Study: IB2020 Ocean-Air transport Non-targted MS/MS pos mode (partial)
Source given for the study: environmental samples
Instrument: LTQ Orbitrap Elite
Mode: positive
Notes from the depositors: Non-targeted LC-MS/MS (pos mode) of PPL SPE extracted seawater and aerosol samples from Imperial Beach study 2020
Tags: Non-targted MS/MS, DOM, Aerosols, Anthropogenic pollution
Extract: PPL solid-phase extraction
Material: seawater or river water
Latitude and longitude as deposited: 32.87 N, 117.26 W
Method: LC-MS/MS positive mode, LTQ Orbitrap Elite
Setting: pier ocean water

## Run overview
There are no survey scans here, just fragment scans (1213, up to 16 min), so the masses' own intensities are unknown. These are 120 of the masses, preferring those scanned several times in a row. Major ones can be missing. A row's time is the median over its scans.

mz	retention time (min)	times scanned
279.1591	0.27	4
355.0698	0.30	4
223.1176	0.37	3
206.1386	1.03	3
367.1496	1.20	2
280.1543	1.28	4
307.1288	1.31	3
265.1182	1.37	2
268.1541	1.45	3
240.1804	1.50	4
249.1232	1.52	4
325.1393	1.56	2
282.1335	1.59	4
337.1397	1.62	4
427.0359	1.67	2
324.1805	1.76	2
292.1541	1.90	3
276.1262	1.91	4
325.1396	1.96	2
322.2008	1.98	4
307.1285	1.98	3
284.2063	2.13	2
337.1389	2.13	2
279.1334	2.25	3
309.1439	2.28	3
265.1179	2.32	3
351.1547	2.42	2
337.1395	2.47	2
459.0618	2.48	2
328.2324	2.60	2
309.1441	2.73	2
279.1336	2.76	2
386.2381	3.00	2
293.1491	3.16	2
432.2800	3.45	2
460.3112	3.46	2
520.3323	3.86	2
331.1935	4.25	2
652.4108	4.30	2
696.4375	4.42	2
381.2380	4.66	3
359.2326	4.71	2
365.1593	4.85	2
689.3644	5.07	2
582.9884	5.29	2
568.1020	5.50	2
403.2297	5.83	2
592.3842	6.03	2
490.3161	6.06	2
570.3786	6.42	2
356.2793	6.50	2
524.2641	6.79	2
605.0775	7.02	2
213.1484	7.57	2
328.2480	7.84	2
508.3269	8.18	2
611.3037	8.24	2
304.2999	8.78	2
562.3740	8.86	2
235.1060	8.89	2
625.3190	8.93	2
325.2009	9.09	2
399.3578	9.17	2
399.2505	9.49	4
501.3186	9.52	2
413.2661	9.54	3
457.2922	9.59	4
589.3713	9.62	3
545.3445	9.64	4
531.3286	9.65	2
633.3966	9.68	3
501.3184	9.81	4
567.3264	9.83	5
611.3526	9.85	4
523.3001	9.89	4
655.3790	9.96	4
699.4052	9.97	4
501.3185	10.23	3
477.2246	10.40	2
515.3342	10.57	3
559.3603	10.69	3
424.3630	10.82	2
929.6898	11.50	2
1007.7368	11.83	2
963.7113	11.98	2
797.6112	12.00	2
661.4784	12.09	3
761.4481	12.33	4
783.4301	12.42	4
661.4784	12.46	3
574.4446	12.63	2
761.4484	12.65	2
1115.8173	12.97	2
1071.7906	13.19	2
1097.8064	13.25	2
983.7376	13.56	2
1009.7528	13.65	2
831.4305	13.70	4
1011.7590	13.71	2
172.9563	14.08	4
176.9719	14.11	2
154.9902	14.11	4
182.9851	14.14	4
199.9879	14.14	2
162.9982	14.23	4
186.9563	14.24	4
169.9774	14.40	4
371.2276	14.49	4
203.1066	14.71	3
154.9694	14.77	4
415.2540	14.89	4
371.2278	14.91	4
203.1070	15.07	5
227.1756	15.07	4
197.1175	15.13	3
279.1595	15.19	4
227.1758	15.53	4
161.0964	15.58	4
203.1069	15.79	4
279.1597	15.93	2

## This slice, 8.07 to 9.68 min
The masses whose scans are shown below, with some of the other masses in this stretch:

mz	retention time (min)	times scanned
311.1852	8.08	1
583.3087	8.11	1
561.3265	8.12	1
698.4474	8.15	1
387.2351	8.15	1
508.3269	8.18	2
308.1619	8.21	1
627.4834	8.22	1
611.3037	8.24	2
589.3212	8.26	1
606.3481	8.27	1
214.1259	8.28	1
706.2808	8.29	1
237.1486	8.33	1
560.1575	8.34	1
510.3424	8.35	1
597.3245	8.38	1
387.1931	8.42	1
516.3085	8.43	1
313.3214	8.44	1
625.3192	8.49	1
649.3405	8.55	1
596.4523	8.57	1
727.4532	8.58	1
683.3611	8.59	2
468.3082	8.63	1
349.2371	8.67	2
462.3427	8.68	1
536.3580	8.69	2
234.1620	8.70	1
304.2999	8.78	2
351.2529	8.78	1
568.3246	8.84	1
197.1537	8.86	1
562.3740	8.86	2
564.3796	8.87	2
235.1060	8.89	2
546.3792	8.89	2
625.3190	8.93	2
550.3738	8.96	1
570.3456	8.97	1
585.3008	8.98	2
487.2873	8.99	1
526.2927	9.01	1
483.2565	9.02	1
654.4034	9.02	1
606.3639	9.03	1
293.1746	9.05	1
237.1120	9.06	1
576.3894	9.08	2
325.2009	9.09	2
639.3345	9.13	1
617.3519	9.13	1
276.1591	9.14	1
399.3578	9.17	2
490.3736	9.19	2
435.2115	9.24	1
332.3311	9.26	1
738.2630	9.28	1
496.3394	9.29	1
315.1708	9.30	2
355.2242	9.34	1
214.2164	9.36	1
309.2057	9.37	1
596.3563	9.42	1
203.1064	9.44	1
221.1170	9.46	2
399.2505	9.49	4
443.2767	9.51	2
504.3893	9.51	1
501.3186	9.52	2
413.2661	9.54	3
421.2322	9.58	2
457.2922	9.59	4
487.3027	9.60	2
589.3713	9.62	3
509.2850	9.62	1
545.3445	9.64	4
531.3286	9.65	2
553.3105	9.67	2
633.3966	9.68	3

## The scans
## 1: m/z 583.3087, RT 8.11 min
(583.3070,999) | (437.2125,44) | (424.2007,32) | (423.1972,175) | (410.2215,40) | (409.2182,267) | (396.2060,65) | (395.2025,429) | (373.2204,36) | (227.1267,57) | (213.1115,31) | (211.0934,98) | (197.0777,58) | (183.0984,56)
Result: Ion formula probably C28H48NaO11+.
Peak assignments:
  m/z 583.3070 C28H48NaO11+ precursor
  m/z 437.2125 C21H34NaO8+
  m/z 423.1972 C20H32NaO8+
  m/z 409.2182 C20H34NaO7+
  m/z 395.2025 C19H32NaO7+
  m/z 373.2204 C19H33O7+
  m/z 227.1267 C12H19O4+
  m/z 213.1115 C11H17O4+
  m/z 211.0934 C9H16NaO4+
  m/z 197.0777 C8H14NaO4+
  m/z 183.0984 C8H16NaO3+

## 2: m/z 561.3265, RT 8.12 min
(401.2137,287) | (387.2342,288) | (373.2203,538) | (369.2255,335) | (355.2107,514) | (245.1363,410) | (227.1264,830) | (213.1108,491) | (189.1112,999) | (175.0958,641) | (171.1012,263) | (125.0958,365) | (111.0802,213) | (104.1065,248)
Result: Ion formula probably C28H49O11+.
Peak assignments:
  m/z 373.2203 C19H33O7+
  m/z 369.2255 C20H33O6+
  m/z 355.2107 C19H31O6+
  m/z 245.1363 C12H21O5+
  m/z 227.1264 C12H19O4+
  m/z 213.1108 C11H17O4+
  m/z 189.1112 C9H17O4+
  m/z 175.0958 C8H15O4+
  m/z 171.1012 C9H15O3+
  m/z 125.0958 C8H13O+
  m/z 111.0802 C7H11O+

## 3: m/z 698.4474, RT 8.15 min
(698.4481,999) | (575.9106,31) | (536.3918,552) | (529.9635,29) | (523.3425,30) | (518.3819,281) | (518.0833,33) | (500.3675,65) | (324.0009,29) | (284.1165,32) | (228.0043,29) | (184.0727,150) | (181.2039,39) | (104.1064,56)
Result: Ion formula probably C37H64NO11+. Confidence 0.57.
Peak assignments:
  m/z 698.4481 C37H64NO11+ precursor
  m/z 536.3918 C31H54NO6+
  m/z 518.3819 C31H52NO5+
  m/z 104.1064 C5H14NO+

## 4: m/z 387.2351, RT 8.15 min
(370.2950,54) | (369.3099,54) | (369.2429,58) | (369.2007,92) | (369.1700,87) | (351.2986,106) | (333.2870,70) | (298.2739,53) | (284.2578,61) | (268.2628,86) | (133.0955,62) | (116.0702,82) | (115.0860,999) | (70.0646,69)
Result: Low-mass fragments fit 116.0702 C5H10NO2+, 115.0860 C5H11N2O+, 70.0646 C4H8N+. No confident formula. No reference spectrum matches.

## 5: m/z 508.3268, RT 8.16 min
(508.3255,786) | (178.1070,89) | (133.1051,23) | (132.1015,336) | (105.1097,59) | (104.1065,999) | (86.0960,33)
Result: Likely CCC=CCC=CCC=CCC=CCC=CCC(=O)OCC(O)COC(OCC[N+](C)(C)C)C(=O)[O-] or a close isomer (C28H45NO7, [M+H]+). Confidence 0.71.
Peak assignments:
  m/z 508.3255 C28H46NO7+ precursor
  m/z 178.1070 C7H16NO4+
  m/z 132.1015 C6H14NO2+
  m/z 104.1065 C5H14NO+

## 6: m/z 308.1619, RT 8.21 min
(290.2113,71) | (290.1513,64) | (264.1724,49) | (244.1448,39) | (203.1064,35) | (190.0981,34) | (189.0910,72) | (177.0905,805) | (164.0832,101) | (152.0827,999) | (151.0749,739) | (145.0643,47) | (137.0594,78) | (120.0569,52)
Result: Low-mass fragments fit 151.0749 C9H11O2+, 137.0594 C8H9O2+. Candidate ion formulas, none certain: C13H27NO5P+, score 0.17. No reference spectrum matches.

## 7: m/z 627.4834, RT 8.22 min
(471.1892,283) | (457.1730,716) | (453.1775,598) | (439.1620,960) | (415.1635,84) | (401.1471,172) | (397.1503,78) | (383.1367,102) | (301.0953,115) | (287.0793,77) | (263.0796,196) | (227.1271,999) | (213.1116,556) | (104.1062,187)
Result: Ion formula probably C36H67O8+. A better scan would help confirm this. Some main peaks are unassigned, so the spectrum may be mixed.

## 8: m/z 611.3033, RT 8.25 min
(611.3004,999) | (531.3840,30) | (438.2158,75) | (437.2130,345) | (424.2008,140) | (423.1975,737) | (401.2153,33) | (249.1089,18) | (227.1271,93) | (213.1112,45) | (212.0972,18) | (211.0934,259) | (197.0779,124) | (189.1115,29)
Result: Ion formula probably C29H48NaO12+.
Peak assignments:
  m/z 611.3004 C29H48NaO12+ precursor
  m/z 437.2130 C21H34NaO8+
  m/z 423.1975 C20H32NaO8+
  m/z 401.2153 C20H33O8+
  m/z 227.1271 C12H19O4+
  m/z 213.1112 C11H17O4+
  m/z 211.0934 C9H16NaO4+
  m/z 197.0779 C8H14NaO4+

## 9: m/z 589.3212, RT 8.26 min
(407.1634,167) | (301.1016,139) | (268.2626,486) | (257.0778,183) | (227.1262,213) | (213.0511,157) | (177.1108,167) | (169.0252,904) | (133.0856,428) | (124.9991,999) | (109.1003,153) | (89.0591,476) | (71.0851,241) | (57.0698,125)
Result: Ion formula C29H49O12+; adduct and structure open. This ion alone may not settle the call.

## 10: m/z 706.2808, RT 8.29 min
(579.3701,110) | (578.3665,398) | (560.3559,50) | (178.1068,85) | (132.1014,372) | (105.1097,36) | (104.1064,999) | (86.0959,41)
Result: Low-mass fragments fit 132.1014 C6H14NO2+, 104.1064 C5H14NO+. No confident formula. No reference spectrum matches.

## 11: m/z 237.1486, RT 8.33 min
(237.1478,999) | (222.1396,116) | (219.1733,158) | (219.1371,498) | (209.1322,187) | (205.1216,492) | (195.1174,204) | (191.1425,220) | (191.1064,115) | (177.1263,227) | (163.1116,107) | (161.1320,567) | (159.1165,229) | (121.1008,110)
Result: C14H21O3+; most likely C14H20O3 as [M+H]+. No structure assigned. A better scan would help confirm this. Confidence 0.73.
Peak assignments:
  m/z 237.1478 C14H21O3+ precursor
  m/z 219.1371 C14H19O2+ (H2O lost)
  m/z 205.1216 C13H17O2+ (CH4O lost)
  m/z 191.1425 C13H19O+ (CH2O2 lost)
  m/z 191.1064 C12H15O2+ (C2H6O lost)
  m/z 177.1263 C12H17O+ (C2H4O2 lost)
  m/z 163.1116 C11H15O+ (C3H6O2 lost)
  m/z 161.1320 C12H17+ (C2H4O3 lost)
  m/z 159.1165 C12H15+ (C2H6O3 lost)
  m/z 121.1008 C9H13+

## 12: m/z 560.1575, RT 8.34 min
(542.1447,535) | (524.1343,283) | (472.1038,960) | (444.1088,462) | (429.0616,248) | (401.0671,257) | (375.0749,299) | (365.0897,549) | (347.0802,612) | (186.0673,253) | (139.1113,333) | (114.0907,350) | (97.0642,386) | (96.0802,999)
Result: Precursor loses H2O to 542.1447, 2 H2O to 524.1343. Candidate ion formulas, none certain: C21H31NNaO15+, score 0.67; C16H35NO18P+, score 0.18. Top candidate: [M+Na]+ of C21H31NO15. Under C21H31NNaO15+: assigned ions: 542.1447 C21H29NNaO14+, 472.1038 C17H23NNaO13+, 444.1088 C16H23NNaO12+, 429.0616 C15H18NaO13+, 401.0671 C14H18NaO12+, 375.0749 C11H19O14+, 365.0897 C10H21O14+, 347.0802 C10H19O13+, 139.1113 C9H15O+, 114.0907 C6H12NO+, 97.0642 C6H9O+, 96.0802 C6H10N+. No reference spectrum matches.

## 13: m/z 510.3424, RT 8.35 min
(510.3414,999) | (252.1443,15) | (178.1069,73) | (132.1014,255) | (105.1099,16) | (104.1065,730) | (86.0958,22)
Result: Likely LDGCC 18:4, CCC=CCC=CCC=CCC=CCCCCC(=O)OCC(O)COC(OCC[N+](C)(C)C)C(=O)[O-] or a close isomer (C28H47NO7, [M+H]+). Confidence 0.77.
Peak assignments:
  m/z 510.3414 C28H48NO7+ precursor
  m/z 178.1069 C7H16NO4+
  m/z 132.1014 C6H14NO2+
  m/z 104.1065 C5H14NO+

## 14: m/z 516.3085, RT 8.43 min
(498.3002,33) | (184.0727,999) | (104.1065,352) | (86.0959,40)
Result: Lipid: LPC 18:4 (C26H46NO7P, [M+H]+).
Peak assignments:
  m/z 184.0727 C5H15NO4P+
  m/z 104.1065 C5H14NO+

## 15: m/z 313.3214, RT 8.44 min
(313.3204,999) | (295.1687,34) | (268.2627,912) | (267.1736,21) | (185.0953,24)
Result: Likely N-[3-(dimethylamino)propyl]tetradecanamide, CCCCCCCCCCCCCC(=O)NCCCN(C)C or a close isomer (C19H40N2O, [M+H]+). Confidence 0.73.
Peak assignments:
  m/z 313.3204 C19H41N2O+ precursor
  m/z 268.2627 C17H34NO+ (C2H7N lost)

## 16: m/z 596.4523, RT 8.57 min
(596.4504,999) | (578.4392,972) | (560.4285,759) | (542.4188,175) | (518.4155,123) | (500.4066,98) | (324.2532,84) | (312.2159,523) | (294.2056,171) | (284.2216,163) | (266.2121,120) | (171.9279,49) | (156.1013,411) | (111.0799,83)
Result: Ion formula C34H62NO7+; adduct and structure open. Confidence 0.91.
Peak assignments:
  m/z 596.4504 C34H62NO7+ precursor
  m/z 578.4392 C34H60NO6+ (H2O lost)
  m/z 560.4285 C34H58NO5+ (2 H2O lost)
  m/z 542.4188 C34H56NO4+ (3 H2O lost)
  m/z 500.4066 C32H54NO3+
  m/z 312.2159 C17H30NO4+
  m/z 294.2056 C17H28NO3+
  m/z 284.2216 C16H30NO3+
  m/z 156.1013 C8H14NO2+
  m/z 111.0799 C7H11O+

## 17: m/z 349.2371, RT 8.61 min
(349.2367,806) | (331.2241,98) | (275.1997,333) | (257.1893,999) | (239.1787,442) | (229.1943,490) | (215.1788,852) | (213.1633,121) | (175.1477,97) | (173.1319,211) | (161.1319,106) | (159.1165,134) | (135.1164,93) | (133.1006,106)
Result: Ion formula C21H33O4+; adduct and structure open. Confidence 1.00.
Peak assignments:
  m/z 349.2367 C21H33O4+ precursor
  m/z 275.1997 C18H27O2+ (C3H6O2 lost)
  m/z 257.1893 C18H25O+ (C3H8O3 lost)
  m/z 239.1787 C18H23+
  m/z 229.1943 C17H25+
  m/z 215.1788 C16H23+
  m/z 213.1633 C16H21+
  m/z 175.1477 C13H19+
  m/z 173.1319 C13H17+
  m/z 161.1319 C12H17+
  m/z 159.1165 C12H15+
  m/z 135.1164 C10H15+
  m/z 133.1006 C10H13+

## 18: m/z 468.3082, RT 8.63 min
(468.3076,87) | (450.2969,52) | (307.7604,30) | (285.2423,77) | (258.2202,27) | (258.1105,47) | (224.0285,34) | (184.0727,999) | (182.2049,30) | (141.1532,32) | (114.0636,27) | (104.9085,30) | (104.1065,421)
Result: Fragments are those of a lysophosphatidylcholine. Mass fits LPC 14:0, C22H46NO7P, as [M+H]+.
Peak assignments:
  m/z 468.3076 C22H47NO7P+ precursor
  m/z 450.2969 C22H45NO6P+ (H2O lost)
  m/z 184.0727 C5H15NO4P+
  m/z 104.1065 C5H14NO+

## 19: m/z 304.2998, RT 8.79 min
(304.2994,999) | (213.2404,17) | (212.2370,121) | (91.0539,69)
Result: Benzododecinium, CCCCCCCCCCCC[N+](C)(C)Cc1ccccc1 or a close isomer (C21H38N, [M]+). Confidence 0.96. Likely class: Benzene and substituted derivatives.
Peak assignments:
  m/z 304.2994 C21H38N+ precursor
  m/z 212.2370 C14H30N+ (C7H8 lost)
  m/z 91.0539 C7H7+

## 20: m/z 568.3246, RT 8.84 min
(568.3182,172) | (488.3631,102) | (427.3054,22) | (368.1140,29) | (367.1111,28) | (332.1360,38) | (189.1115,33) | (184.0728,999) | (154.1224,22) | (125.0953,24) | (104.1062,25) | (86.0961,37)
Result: Tentatively the lipid PC 18:1;O2 (C26H50NO10P, [M+H]+). Confidence 0.85.
Peak assignments:
  m/z 568.3182 C26H51NO10P+ precursor
  m/z 184.0728 C5H15NO4P+

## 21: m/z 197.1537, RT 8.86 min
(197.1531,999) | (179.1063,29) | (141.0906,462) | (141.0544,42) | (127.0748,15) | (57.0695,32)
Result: C12H21O2+; most likely C12H20O2 as [M+H]+. No structure assigned. Confidence 0.90.
Peak assignments:
  m/z 197.1531 C12H21O2+ precursor
  m/z 141.0906 C8H13O2+ (C4H8 lost)
  m/z 57.0695 C4H9+

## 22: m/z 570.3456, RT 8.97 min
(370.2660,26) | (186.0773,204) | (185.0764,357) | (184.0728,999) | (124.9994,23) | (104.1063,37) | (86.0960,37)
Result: Probably LPC 22:6, C30H50NO7P, as [M+H]+. What was isolated is the M+2 isotope of that ion. Confidence 0.71.

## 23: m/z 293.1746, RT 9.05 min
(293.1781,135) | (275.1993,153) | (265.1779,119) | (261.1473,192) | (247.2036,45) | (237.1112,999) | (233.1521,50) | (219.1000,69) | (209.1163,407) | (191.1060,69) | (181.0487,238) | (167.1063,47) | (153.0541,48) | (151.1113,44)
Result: C17H25O4+; most likely C17H24O4 as [M+H]+. No structure assigned. Confidence 0.78.
Peak assignments:
  m/z 265.1779 C16H25O3+ (CO lost)
  m/z 261.1473 C16H21O3+ (CH4O lost)
  m/z 237.1112 C13H17O4+ (C4H8 lost)
  m/z 233.1521 C15H21O2+ (C2H4O2 lost)
  m/z 219.1000 C13H15O3+ (C4H10O lost)
  m/z 209.1163 C12H17O3+ (C5H8O lost)
  m/z 191.1060 C12H15O2+
  m/z 181.0487 C9H9O4+
  m/z 167.1063 C10H15O2+
  m/z 153.0541 C8H9O3+
  m/z 151.1113 C10H15O+

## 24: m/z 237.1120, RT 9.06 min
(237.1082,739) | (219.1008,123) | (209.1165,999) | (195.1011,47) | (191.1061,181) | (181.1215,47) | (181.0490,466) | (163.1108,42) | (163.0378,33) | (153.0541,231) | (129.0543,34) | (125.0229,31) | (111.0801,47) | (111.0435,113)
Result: Ion formula C13H17O4+; adduct and structure open. Confidence 0.99.
Peak assignments:
  m/z 219.1008 C13H15O3+ (H2O lost)
  m/z 209.1165 C12H17O3+ (CO lost)
  m/z 195.1011 C11H15O3+ (C2H2O lost)
  m/z 191.1061 C12H15O2+ (CH2O2 lost)
  m/z 181.1215 C11H17O2+ (C2O2 lost)
  m/z 181.0490 C9H9O4+ (C4H8 lost)
  m/z 163.1108 C11H15O+ (C2H2O3 lost)
  m/z 153.0541 C8H9O3+ (C5H8O lost)
  m/z 111.0801 C7H11O+
  m/z 111.0435 C6H7O2+

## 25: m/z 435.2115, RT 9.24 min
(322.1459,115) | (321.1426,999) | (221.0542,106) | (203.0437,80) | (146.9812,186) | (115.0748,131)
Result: C18H37NaO8P+; most likely C18H37O8P as [M+Na]+. No structure assigned. Confidence 0.98. Likely class: Organic phosphoric acids and derivatives.
Peak assignments:
  m/z 321.1426 C12H27NaO6P+
  m/z 221.0542 C6H15NaO5P+
  m/z 203.0437 C6H13NaO4P+
  m/z 146.9812 C2H5NaO4P+
  m/z 115.0748 C6H11O2+
Chance of each structure for C18H37O8P [M+Na]+:
  bis(2-butoxyethyl) 2-(4-oxobutoxy)ethyl phosphate, CCCCOCCOP(=O)(OCCOCCCC)OCCOCCCC=O: 0.11
  CCCCOCCOP(=O)(OCCOCCCC)OCCOC(=O)CCC (in silico): 0.08
  CCCCOCCOP(=O)(OCCOCCCC)OCCOC(=O)C(C)C (in silico): 0.03
  other: 0.78

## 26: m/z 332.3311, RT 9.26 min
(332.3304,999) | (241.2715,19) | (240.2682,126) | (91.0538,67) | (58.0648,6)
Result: Benzyl-dimethyl-tetradecylammonium, CCCCCCCCCCCCCC[N+](C)(C)Cc1ccccc1 or a close isomer (C23H42N, [M]+). Confidence 0.95.
Peak assignments:
  m/z 332.3304 C23H42N+ precursor
  m/z 240.2682 C16H34N+ (C7H8 lost)
  m/z 91.0538 C7H7+
  m/z 58.0648 C3H8N+

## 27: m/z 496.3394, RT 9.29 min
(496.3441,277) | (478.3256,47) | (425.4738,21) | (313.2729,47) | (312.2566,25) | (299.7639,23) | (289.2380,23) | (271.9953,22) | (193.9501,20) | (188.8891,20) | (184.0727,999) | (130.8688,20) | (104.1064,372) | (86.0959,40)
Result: Fragments are those of a lysophosphatidylcholine. Mass fits LPC 16:0, C24H50NO7P, as [M+H]+.
Peak assignments:
  m/z 478.3256 C24H49NO6P+ (H2O lost)
  m/z 313.2729 C19H37O3+
  m/z 184.0727 C5H15NO4P+
  m/z 104.1064 C5H14NO+

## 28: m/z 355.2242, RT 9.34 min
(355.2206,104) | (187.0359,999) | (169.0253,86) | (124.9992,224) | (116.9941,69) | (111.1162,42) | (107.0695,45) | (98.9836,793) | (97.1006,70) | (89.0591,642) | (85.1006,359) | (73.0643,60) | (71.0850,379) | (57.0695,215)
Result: C16H36O6P+; most likely C16H35O6P as [M+H]+. No structure assigned. Confidence 0.99.
Peak assignments:
  m/z 355.2206 C16H36O6P+ precursor
  m/z 187.0359 C4H12O6P+
  m/z 169.0253 C4H10O5P+
  m/z 124.9992 C2H6O4P+
  m/z 111.1162 C8H15+
  m/z 107.0695 C4H11O3+
  m/z 98.9836 H4O4P+
  m/z 97.1006 C7H13+
  m/z 89.0591 C4H9O2+
  m/z 85.1006 C6H13+
  m/z 73.0643 C4H9O+
  m/z 71.0850 C5H11+
  m/z 57.0695 C4H9+
Chance of each structure for C16H35O6P [M+H]+:
  2-(2-dodecoxyethoxy)ethyl dihydrogen phosphate, CCCCCCCCCCCCOCCOCCOP(=O)(O)O: 0.46
  other: 0.54

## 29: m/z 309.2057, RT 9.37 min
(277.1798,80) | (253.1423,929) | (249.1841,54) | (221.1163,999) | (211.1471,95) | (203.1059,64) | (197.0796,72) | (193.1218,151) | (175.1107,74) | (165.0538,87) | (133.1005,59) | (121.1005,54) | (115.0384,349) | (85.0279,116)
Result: C18H29O4+; most likely C18H28O4 as [M+H]+. No structure assigned. Confidence 0.93.
Peak assignments:
  m/z 253.1423 C14H21O4+ (C4H8 lost)
  m/z 249.1841 C16H25O2+ (C2H4O2 lost)
  m/z 221.1163 C13H17O3+ (C5H12O lost)
  m/z 211.1471 C16H19+
  m/z 197.0796 C10H13O4+
  m/z 193.1218 C12H17O2+
  m/z 175.1107 C12H15O+
  m/z 165.0538 C9H9O3+
  m/z 133.1005 C10H13+
  m/z 121.1005 C9H13+
  m/z 115.0384 C5H7O3+
  m/z 85.0279 C4H5O2+

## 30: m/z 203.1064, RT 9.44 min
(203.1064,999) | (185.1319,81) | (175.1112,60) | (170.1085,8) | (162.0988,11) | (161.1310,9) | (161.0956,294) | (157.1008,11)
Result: Ion formula C13H15O2+; adduct and structure open. Confidence 1.00.
Peak assignments:
  m/z 203.1064 C13H15O2+ precursor
  m/z 175.1112 C12H15O+ (CO lost)
  m/z 161.0956 C11H13O+ (C2H2O lost)

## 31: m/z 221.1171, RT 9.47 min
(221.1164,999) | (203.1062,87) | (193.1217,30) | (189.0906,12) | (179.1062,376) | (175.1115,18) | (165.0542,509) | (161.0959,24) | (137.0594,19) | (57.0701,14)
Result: Ion formula C13H17O3+; adduct and structure open. Confidence 1.00.
Peak assignments:
  m/z 221.1164 C13H17O3+ precursor
  m/z 203.1062 C13H15O2+ (H2O lost)
  m/z 193.1217 C12H17O2+ (CO lost)
  m/z 179.1062 C11H15O2+ (C2H2O lost)
  m/z 165.0542 C9H9O3+ (C4H8 lost)
  m/z 161.0959 C11H13O+ (C2H4O2 lost)

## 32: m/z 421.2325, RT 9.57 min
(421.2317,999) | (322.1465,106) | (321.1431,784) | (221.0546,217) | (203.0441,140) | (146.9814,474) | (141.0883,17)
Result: C18H39NaO7P+; most likely C18H39O7P as [M+Na]+. No structure assigned. Confidence 1.00. Likely class: Organic phosphoric acids and derivatives.
Peak assignments:
  m/z 421.2317 C18H39NaO7P+ precursor
  m/z 321.1431 C12H27NaO6P+
  m/z 221.0546 C6H15NaO5P+
  m/z 203.0441 C6H13NaO4P+
  m/z 146.9814 C2H5NaO4P+
Chance of each structure for C18H39O7P [M+Na]+:
  Tri(butoxyethyl)phosphate, CCCCOCCOP(=O)(OCCOCCCC)OCCOCCCC: 0.17
  other: 0.83

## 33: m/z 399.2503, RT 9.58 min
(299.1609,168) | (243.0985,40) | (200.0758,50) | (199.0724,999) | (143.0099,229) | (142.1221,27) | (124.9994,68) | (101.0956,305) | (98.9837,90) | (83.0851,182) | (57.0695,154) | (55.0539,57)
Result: Appears at about the same time as scan 32, and the two masses fit one molecule, C18H39O7P, as [M+Na]+ there and [M+H]+ here. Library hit: Tri(butoxyethyl)phosphate; C18H39O7P; [M+H]+; C(COP(=O)(OCCOCCCC)OCCOCCCC)OCCCC.
Peak assignments:
  m/z 299.1609 C12H28O6P+
  m/z 243.0985 C8H20O6P+
  m/z 199.0724 C6H16O5P+
  m/z 143.0099 C2H8O5P+
  m/z 124.9994 C2H6O4P+
  m/z 101.0956 C6H13O+
  m/z 98.9837 H4O4P+
  m/z 83.0851 C6H11+
  m/z 57.0695 C4H9+

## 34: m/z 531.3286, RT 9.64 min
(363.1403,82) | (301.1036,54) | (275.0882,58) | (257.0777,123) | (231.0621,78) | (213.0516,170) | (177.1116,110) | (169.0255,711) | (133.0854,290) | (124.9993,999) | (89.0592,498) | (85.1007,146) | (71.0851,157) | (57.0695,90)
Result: C24H52O10P+; most likely C24H51O10P as [M+H]+. No structure assigned. Confidence 0.97.
Peak assignments:
  m/z 363.1403 C12H28O10P+
  m/z 301.1036 C10H22O8P+
  m/z 275.0882 C8H20O8P+
  m/z 257.0777 C8H18O7P+
  m/z 231.0621 C6H16O7P+
  m/z 213.0516 C6H14O6P+
  m/z 177.1116 C8H17O4+
  m/z 169.0255 C4H10O5P+
  m/z 133.0854 C6H13O3+
  m/z 124.9993 C2H6O4P+
  m/z 89.0592 C4H9O2+
  m/z 85.1007 C6H13+
  m/z 71.0851 C5H11+
  m/z 57.0695 C4H9+
Chance of each structure for C24H51O10P [M+H]+:
  CCCCCCCCCCCCOCCOCCOCCOCCOCCOCCOP(=O)(O)O (in silico): 0.21
  other: 0.79

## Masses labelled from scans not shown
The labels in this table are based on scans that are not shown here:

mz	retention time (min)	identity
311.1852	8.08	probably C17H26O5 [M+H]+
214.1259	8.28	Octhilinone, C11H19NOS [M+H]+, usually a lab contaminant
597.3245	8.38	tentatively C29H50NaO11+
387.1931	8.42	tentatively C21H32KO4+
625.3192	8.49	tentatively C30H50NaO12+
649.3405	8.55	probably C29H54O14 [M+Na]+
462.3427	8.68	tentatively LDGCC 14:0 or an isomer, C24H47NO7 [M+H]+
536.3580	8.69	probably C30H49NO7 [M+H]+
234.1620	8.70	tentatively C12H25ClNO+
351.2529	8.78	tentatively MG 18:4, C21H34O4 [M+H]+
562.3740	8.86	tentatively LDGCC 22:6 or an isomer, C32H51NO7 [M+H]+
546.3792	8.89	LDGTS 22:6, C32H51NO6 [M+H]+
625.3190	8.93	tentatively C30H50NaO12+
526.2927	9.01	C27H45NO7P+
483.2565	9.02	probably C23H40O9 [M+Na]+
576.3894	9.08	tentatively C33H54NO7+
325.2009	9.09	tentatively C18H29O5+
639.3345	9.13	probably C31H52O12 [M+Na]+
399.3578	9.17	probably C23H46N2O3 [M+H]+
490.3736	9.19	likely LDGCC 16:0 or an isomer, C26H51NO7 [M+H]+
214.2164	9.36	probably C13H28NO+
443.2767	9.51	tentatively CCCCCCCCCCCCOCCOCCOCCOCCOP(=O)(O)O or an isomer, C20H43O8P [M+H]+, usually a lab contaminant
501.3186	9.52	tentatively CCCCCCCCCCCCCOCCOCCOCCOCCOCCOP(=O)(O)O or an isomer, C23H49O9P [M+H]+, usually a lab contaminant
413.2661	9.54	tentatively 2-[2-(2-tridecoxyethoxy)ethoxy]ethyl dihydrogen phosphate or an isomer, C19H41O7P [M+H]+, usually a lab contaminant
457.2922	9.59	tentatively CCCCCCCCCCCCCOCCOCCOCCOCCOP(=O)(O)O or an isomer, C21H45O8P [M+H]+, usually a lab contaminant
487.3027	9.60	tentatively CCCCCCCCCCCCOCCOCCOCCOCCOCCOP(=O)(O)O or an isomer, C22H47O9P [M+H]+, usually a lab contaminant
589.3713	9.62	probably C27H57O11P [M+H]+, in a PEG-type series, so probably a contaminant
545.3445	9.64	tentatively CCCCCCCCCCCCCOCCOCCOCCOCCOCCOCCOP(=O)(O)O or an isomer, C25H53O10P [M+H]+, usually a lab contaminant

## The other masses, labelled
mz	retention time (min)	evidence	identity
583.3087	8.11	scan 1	tentatively C28H48NaO11+
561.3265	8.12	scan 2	tentatively C28H49O11+
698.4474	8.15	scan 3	tentatively C37H64NO11+
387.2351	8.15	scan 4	unknown
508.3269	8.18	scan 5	likely CCC=CCC=CCC=CCC=CCC=CCC(=O)OCC(O)COC(OCC[N+](C)(C)C)C(=O)[O-] or an isomer, C28H45NO7 [M+H]+
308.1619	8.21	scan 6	unknown
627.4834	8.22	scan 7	tentatively C36H67O8+ (the spectrum may be mixed)
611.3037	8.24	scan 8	tentatively C29H48NaO12+
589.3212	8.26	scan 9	probably C29H49O12+
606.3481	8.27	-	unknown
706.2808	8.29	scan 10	unknown
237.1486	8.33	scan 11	probably C14H20O3 [M+H]+
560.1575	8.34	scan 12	unknown
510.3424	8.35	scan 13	likely LDGCC 18:4 or an isomer, C28H47NO7 [M+H]+
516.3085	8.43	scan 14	LPC 18:4, C26H46NO7P [M+H]+
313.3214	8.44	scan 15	likely N-[3-(dimethylamino)propyl]tetradecanamide or an isomer, C19H40N2O [M+H]+, usually a lab contaminant
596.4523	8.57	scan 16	C34H62NO7+
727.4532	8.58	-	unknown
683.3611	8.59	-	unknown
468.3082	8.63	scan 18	LPC 14:0, C22H46NO7P [M+H]+
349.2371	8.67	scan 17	C21H33O4+
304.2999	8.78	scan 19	Benzododecinium or an isomer, C21H38N [M]+, usually a lab contaminant
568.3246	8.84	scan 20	tentatively PC 18:1;O2, C26H50NO10P [M+H]+
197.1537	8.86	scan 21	probably C12H20O2 [M+H]+
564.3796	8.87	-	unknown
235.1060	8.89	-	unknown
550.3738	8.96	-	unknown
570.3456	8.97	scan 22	perhaps an isotope peak of C30H51NO7P+
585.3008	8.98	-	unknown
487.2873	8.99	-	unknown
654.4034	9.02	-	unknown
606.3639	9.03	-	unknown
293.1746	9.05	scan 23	probably C17H24O4 [M+H]+
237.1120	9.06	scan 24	C13H17O4+
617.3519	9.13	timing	probably [M+H]+ of the molecule that gives 639.3345 (C31H52O12)
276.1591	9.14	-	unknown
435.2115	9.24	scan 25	probably C18H37O8P [M+Na]+
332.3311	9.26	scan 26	Benzyl-dimethyl-tetradecylammonium or an isomer, C23H42N [M]+, usually a lab contaminant
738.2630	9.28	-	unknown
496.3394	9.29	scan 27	LPC 16:0, C24H50NO7P [M+H]+
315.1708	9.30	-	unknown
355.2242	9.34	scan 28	probably C16H35O6P [M+H]+, in a PEG-type series, so probably a contaminant
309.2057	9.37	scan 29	probably C18H28O4 [M+H]+
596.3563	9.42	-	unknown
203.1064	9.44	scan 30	C13H15O2+
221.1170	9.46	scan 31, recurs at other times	C13H17O3+ (perhaps background, or a peak's tail)
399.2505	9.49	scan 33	putatively Tri(butoxyethyl)phosphate, C18H39O7P [M+H]+, usually a lab contaminant
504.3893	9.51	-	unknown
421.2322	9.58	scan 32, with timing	probably [M+Na]+ of the molecule that gives 399.2505 (putatively Tri(butoxyethyl)phosphate), usually a lab contaminant
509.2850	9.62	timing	probably [M+Na]+ of the molecule that gives 487.3027 (tentatively CCCCCCCCCCCCOCCOCCOCCOCCOCCOP(=O)(O)O or an isomer), usually a lab contaminant
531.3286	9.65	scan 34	probably C24H51O10P [M+H]+, in a PEG-type series, so probably a contaminant
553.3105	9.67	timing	probably [M+Na]+ of the molecule that gives 531.3286 (C24H51O10P), in a PEG-type series, so probably a contaminant
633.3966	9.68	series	likely an ethoxylated polymer, one of a series 44.026 Da apart in neutral mass

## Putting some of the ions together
- At 9.13 min, 2 masses probably come from one molecule, C31H52O12: 639.3345 [M+Na]+ and 617.3519 [M+H]+.
- At 9.49 min, 2 masses probably come from one molecule, putatively Tri(butoxyethyl)phosphate (C18H39O7P), usually a lab contaminant: 399.2505 [M+H]+ and 421.2322 [M+Na]+.
- At 9.60 min, 2 masses probably come from one molecule, tentatively CCCCCCCCCCCCOCCOCCOCCOCCOCCOP(=O)(O)O or an isomer (C22H47O9P), usually a lab contaminant: 487.3027 [M+H]+ and 509.2850 [M+Na]+.
- At 9.65 min, 2 masses probably come from one molecule, C24H51O10P, in a PEG-type series, so probably a contaminant: 531.3286 [M+H]+ and 553.3105 [M+Na]+.